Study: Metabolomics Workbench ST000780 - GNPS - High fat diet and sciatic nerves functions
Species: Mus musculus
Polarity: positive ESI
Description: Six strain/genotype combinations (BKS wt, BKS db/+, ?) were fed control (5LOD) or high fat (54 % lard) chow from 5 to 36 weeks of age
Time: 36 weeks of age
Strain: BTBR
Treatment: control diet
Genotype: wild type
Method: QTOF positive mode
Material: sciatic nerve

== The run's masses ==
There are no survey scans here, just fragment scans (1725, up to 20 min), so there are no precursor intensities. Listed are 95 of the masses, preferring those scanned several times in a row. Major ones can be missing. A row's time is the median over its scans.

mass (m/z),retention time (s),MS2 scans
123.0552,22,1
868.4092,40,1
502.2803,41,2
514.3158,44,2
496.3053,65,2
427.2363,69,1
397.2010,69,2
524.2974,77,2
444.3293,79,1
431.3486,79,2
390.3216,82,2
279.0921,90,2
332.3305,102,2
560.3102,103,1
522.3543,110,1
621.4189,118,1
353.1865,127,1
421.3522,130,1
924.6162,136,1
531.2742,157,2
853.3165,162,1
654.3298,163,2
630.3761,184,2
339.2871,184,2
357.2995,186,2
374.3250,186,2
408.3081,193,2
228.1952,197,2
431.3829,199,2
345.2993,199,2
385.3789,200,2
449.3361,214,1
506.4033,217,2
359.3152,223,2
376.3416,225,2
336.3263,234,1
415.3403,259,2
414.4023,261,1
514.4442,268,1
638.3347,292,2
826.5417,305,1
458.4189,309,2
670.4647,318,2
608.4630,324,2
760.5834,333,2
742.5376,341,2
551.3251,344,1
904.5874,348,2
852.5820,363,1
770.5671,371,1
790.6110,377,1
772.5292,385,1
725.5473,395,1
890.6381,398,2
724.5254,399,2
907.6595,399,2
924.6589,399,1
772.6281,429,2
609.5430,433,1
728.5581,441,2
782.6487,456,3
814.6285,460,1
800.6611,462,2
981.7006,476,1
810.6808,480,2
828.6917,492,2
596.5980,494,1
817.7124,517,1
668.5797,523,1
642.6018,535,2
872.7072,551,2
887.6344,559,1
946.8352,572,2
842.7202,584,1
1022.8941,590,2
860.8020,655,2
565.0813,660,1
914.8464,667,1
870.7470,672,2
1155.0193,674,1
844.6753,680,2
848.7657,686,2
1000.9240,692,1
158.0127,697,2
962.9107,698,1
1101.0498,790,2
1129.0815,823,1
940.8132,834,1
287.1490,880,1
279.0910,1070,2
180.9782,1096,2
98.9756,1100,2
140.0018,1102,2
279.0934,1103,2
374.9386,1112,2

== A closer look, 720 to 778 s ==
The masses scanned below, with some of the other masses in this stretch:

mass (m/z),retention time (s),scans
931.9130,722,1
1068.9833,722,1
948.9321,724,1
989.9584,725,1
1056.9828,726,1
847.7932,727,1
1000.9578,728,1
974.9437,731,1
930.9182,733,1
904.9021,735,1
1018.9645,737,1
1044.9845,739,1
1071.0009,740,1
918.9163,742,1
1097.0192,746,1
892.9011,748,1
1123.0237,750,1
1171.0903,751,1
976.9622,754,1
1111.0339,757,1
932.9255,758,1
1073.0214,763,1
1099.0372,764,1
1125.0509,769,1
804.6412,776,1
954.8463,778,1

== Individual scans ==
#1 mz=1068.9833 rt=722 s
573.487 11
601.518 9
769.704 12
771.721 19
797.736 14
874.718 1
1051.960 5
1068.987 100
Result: C69H130NO6+; most likely C69H126O6 as [M+NH4]+. No structure assigned. Estimated probability 0.98. Class: Glycerolipids.
Annotated peaks: 1068.987: precursor; 1051.960: C69H127O6+ loss of NH3; 797.736: C53H97O4+; 771.721: C51H95O4+; 769.704: C51H93O4+; 601.518: C39H69O4+

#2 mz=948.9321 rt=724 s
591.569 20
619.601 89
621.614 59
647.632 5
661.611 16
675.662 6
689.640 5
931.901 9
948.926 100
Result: Ion formula probably C61H122NO5+.
Annotated peaks: 948.926: precursor; 931.901: C61H119O5+ loss of NH3; 675.662: C45H87O3+; 647.632: C43H83O3+; 621.614: C41H81O3+; 619.601: C41H79O3+; 591.569: C39H75O3+

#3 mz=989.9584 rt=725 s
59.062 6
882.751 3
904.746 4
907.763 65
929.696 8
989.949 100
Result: Ion formula C63H125N2O5+; adduct and structure open. Another ion of the same compound would help confirm this.

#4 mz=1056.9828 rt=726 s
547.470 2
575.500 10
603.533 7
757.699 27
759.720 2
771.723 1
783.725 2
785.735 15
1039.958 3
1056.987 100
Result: Ion formula C68H130NO6+; adduct and structure open. Estimated probability 0.98.
Annotated peaks: 1056.987: precursor; 1039.958: C68H127O6+ loss of NH3; 785.735: C52H97O4+; 783.725: C52H95O4+; 771.723: C51H95O4+; 759.720: C50H95O4+; 603.533: C39H71O4+

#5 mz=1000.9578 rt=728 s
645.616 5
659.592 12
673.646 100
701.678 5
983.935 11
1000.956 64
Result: Ion formula probably C65H126NO5+.
Annotated peaks: 1000.956: precursor; 983.935: C65H123O5+ loss of NH3; 701.678: C47H89O3+; 673.646: C45H85O3+; 659.592: C43H79O4+; 645.616: C43H81O3+

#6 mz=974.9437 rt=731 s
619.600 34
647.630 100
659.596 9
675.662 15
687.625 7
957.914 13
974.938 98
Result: Ion formula probably C63H124NO5+.
Annotated peaks: 974.938: precursor; 957.914: C63H121O5+ loss of NH3; 675.662: C45H87O3+; 647.630: C43H83O3+; 619.600: C41H79O3+

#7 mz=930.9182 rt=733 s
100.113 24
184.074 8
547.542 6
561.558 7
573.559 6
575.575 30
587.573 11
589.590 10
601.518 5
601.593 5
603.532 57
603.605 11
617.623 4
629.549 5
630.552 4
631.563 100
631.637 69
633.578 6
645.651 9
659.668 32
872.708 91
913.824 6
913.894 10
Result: Mass differences fit NH3 to 913.894. Fragments with one fitting formula: 100.113 C6H14N+. No formula scored well. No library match.

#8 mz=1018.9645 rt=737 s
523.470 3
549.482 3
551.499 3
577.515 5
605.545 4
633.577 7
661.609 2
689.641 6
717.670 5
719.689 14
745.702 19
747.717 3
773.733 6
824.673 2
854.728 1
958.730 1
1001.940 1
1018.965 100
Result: [M+NH4]+ of TG 62:1, C65H124O6 (rule-based lipid annotation).
Annotated peaks: 1018.965: precursor; 1001.940: C65H125O6+ loss of NH3; 773.733: C51H97O4+; 747.717: C49H95O4+; 745.702: C49H93O4+; 719.689: C47H91O4+; 717.670: C47H89O4+; 689.641: C45H85O4+; 661.609: C43H81O4+; 633.577: C41H77O4+; 605.545: C39H73O4+; 577.515: C37H69O4+

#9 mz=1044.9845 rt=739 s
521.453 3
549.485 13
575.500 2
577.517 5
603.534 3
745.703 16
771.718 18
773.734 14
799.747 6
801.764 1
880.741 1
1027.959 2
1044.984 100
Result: Ion formula probably C67H130NO6+.
Annotated peaks: 1044.984: precursor; 1027.959: C67H127O6+ loss of NH3; 801.764: C53H101O4+; 799.747: C53H99O4+; 773.734: C51H97O4+; 771.718: C51H95O4+; 745.703: C49H93O4+; 603.534: C39H71O4+; 577.517: C37H69O4+; 575.500: C37H67O4+

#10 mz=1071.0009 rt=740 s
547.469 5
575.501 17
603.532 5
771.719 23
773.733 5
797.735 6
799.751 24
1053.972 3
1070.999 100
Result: Ion formula probably C69H132NO6+.
Annotated peaks: 1070.999: precursor; 1053.972: C69H129O6+ loss of NH3; 799.751: C53H99O4+; 797.735: C53H97O4+; 773.733: C51H97O4+; 771.719: C51H95O4+; 603.532: C39H71O4+

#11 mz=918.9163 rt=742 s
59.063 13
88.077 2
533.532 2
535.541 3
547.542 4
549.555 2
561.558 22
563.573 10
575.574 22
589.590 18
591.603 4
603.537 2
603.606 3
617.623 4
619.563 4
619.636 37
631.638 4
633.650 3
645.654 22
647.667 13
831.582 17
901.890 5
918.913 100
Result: Mass differences fit NH3 to 901.890. Fragments with one fitting formula: 88.077 C4H10NO+. No formula scored well. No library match.

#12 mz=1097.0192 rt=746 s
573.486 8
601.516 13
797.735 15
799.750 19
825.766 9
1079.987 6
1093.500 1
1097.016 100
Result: C71H134NO6+; most likely C71H130O6 as [M+NH4]+. No structure assigned. Estimated probability 0.98. Class: Glycerolipids.
Annotated peaks: 1097.016: precursor; 1079.987: C71H131O6+ loss of NH3; 825.766: C55H101O4+; 799.750: C53H99O4+; 797.735: C53H97O4+

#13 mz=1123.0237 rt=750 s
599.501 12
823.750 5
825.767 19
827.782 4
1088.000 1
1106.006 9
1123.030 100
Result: Ion formula probably C73H136NO6+.
Annotated peaks: 1123.030: precursor; 1106.006: C73H133O6+ loss of NH3; 1088.000: C73H131O5+ loss of H2O + NH3; 827.782: C55H103O4+; 825.767: C55H101O4+; 823.750: C55H99O4+

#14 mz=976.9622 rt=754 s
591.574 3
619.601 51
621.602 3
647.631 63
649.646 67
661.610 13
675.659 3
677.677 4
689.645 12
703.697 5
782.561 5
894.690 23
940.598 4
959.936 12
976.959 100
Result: Ion formula probably C63H126NO5+.
Annotated peaks: 976.959: precursor; 959.936: C63H123O5+ loss of NH3; 703.697: C47H91O3+; 677.677: C45H89O3+; 675.659: C45H87O3+; 649.646: C43H85O3+; 647.631: C43H83O3+; 619.601: C41H79O3+; 591.574: C39H75O3+

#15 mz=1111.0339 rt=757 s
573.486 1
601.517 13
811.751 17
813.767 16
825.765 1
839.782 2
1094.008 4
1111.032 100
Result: Ion formula probably C72H136NO6+.
Annotated peaks: 1111.032: precursor; 1094.008: C72H133O6+ loss of NH3; 839.782: C56H103O4+; 825.765: C55H101O4+; 813.767: C54H101O4+; 811.751: C54H99O4+

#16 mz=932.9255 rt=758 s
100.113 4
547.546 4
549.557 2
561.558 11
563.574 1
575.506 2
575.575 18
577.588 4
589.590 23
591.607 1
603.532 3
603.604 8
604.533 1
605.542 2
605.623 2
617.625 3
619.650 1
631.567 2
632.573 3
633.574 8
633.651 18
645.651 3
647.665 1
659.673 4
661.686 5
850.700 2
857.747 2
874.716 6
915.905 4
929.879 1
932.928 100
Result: Mass differences fit NH3 to 915.905. Fragments with one fitting formula: 100.113 C6H14N+. No formula scored well. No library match.

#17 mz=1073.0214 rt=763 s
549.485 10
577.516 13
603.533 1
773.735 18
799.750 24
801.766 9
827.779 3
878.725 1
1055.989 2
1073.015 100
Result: Ion formula probably C69H134NO6+.
Annotated peaks: 1073.015: precursor; 1055.989: C69H131O6+ loss of NH3; 827.779: C55H103O4+; 801.766: C53H101O4+; 799.750: C53H99O4+; 773.735: C51H97O4+; 603.533: C39H71O4+

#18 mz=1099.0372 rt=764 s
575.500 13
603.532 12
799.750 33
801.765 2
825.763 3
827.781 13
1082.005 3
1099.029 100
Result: C71H136NO6+; most likely C71H132O6 as [M+NH4]+. No structure assigned. Estimated probability 0.99. Class: Glycerolipids.
Annotated peaks: 1099.029: precursor; 1082.005: C71H133O6+ loss of NH3; 827.781: C55H103O4+; 825.763: C55H101O4+; 801.765: C53H101O4+; 799.750: C53H99O4+

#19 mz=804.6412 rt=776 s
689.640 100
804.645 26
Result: Ion formula C45H91NO8P+; adduct and structure open. Estimated probability 1.00. Class: Glycerophospholipids.

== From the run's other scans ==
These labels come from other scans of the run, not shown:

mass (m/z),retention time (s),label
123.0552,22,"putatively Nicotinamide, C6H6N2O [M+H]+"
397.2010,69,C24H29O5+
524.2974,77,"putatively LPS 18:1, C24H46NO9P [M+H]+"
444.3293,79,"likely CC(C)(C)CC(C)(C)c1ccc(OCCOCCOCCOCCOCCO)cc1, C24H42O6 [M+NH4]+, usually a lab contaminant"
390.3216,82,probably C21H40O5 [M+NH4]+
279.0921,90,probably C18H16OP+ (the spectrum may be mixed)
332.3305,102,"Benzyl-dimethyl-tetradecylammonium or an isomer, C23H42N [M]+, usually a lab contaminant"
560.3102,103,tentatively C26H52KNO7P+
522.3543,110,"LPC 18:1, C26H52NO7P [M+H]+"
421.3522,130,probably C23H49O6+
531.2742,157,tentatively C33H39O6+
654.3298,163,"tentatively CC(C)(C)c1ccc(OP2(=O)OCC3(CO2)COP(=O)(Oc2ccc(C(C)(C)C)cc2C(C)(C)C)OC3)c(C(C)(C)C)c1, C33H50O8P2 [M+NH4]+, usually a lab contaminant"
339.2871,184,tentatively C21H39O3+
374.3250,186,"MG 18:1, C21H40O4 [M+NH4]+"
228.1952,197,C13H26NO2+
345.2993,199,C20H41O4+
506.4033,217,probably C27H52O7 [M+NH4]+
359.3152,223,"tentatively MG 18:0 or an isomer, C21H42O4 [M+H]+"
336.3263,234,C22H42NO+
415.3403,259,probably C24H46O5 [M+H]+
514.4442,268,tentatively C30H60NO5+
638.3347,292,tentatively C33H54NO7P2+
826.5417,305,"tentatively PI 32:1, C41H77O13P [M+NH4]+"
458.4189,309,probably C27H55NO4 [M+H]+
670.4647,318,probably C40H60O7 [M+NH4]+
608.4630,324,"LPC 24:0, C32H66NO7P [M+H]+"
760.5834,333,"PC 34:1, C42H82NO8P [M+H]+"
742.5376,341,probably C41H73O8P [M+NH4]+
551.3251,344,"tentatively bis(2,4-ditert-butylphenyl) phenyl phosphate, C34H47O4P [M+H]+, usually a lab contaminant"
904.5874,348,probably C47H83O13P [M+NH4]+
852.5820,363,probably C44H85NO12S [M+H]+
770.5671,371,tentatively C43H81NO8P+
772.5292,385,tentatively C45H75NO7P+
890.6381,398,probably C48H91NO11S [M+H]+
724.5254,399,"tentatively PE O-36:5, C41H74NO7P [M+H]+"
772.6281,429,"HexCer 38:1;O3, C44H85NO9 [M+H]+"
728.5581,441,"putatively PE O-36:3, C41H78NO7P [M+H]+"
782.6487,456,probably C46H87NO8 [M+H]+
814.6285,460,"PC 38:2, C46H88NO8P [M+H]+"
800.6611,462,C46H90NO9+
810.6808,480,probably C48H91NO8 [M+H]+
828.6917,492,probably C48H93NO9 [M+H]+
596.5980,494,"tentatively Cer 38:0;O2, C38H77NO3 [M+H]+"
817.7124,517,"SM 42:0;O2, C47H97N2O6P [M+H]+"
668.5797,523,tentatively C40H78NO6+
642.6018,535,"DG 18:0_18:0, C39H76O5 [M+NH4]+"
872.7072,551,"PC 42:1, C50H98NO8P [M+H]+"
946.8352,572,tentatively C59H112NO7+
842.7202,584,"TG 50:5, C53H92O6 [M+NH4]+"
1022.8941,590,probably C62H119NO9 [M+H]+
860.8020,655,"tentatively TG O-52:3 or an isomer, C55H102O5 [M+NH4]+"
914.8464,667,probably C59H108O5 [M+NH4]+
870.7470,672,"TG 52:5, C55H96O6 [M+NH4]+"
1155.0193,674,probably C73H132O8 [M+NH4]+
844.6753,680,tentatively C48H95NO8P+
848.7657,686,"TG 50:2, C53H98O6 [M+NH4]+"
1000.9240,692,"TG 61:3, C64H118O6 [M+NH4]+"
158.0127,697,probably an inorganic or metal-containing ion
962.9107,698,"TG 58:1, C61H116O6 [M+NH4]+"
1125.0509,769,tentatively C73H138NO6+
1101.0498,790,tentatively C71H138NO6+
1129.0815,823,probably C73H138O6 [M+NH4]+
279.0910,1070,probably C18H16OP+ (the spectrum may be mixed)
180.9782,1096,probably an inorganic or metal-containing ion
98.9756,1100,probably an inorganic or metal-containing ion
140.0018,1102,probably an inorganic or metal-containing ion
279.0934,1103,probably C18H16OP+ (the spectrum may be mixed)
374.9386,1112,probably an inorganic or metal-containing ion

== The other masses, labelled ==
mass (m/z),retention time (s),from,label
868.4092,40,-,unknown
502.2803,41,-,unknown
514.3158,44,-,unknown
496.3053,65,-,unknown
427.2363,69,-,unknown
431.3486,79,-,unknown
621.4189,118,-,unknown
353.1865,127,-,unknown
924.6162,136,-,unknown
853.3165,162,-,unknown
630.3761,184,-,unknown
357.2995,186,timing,probably [M+H]+ of the molecule that gives 374.3250 (MG 18:1)
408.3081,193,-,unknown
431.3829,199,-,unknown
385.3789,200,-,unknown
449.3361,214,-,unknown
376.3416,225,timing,probably [M+NH4]+ of the molecule that gives 359.3152 (tentatively MG 18:0 or an isomer)
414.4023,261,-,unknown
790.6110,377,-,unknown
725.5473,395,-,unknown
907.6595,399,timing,probably [M+NH4]+ of the molecule that gives 890.6381 (C48H91NO11S)
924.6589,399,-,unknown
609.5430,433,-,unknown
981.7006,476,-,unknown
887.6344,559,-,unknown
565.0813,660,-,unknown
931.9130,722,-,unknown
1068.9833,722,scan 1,probably C69H126O6 [M+NH4]+
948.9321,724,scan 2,tentatively C61H122NO5+
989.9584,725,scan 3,probably C63H125N2O5+
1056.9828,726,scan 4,C68H130NO6+
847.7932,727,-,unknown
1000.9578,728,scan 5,tentatively C65H126NO5+
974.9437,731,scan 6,tentatively C63H124NO5+
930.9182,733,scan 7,unknown
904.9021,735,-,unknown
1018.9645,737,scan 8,"TG 62:1, C65H124O6 [M+NH4]+"
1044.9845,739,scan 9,tentatively C67H130NO6+
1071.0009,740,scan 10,tentatively C69H132NO6+
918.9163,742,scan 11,unknown
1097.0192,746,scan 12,probably C71H130O6 [M+NH4]+
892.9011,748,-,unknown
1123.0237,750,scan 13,tentatively C73H136NO6+
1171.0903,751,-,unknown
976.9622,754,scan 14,tentatively C63H126NO5+
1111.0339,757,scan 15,tentatively C72H136NO6+
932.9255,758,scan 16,unknown
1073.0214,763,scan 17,tentatively C69H134NO6+
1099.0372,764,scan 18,probably C71H132O6 [M+NH4]+
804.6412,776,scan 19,C45H91NO8P+
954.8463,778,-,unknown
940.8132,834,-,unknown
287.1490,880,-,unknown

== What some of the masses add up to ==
- At 186 s, 2 masses probably come from one molecule, MG 18:1 (C21H40O4): 374.3250 [M+NH4]+ and 357.2995 [M+H]+.
- At 223 s, 2 masses probably come from one molecule, tentatively MG 18:0 or an isomer (C21H42O4): 359.3152 [M+H]+ and 376.3416 [M+NH4]+.
- At 398 s, 2 masses probably come from one molecule, C48H91NO11S: 890.6381 [M+H]+ and 907.6595 [M+NH4]+.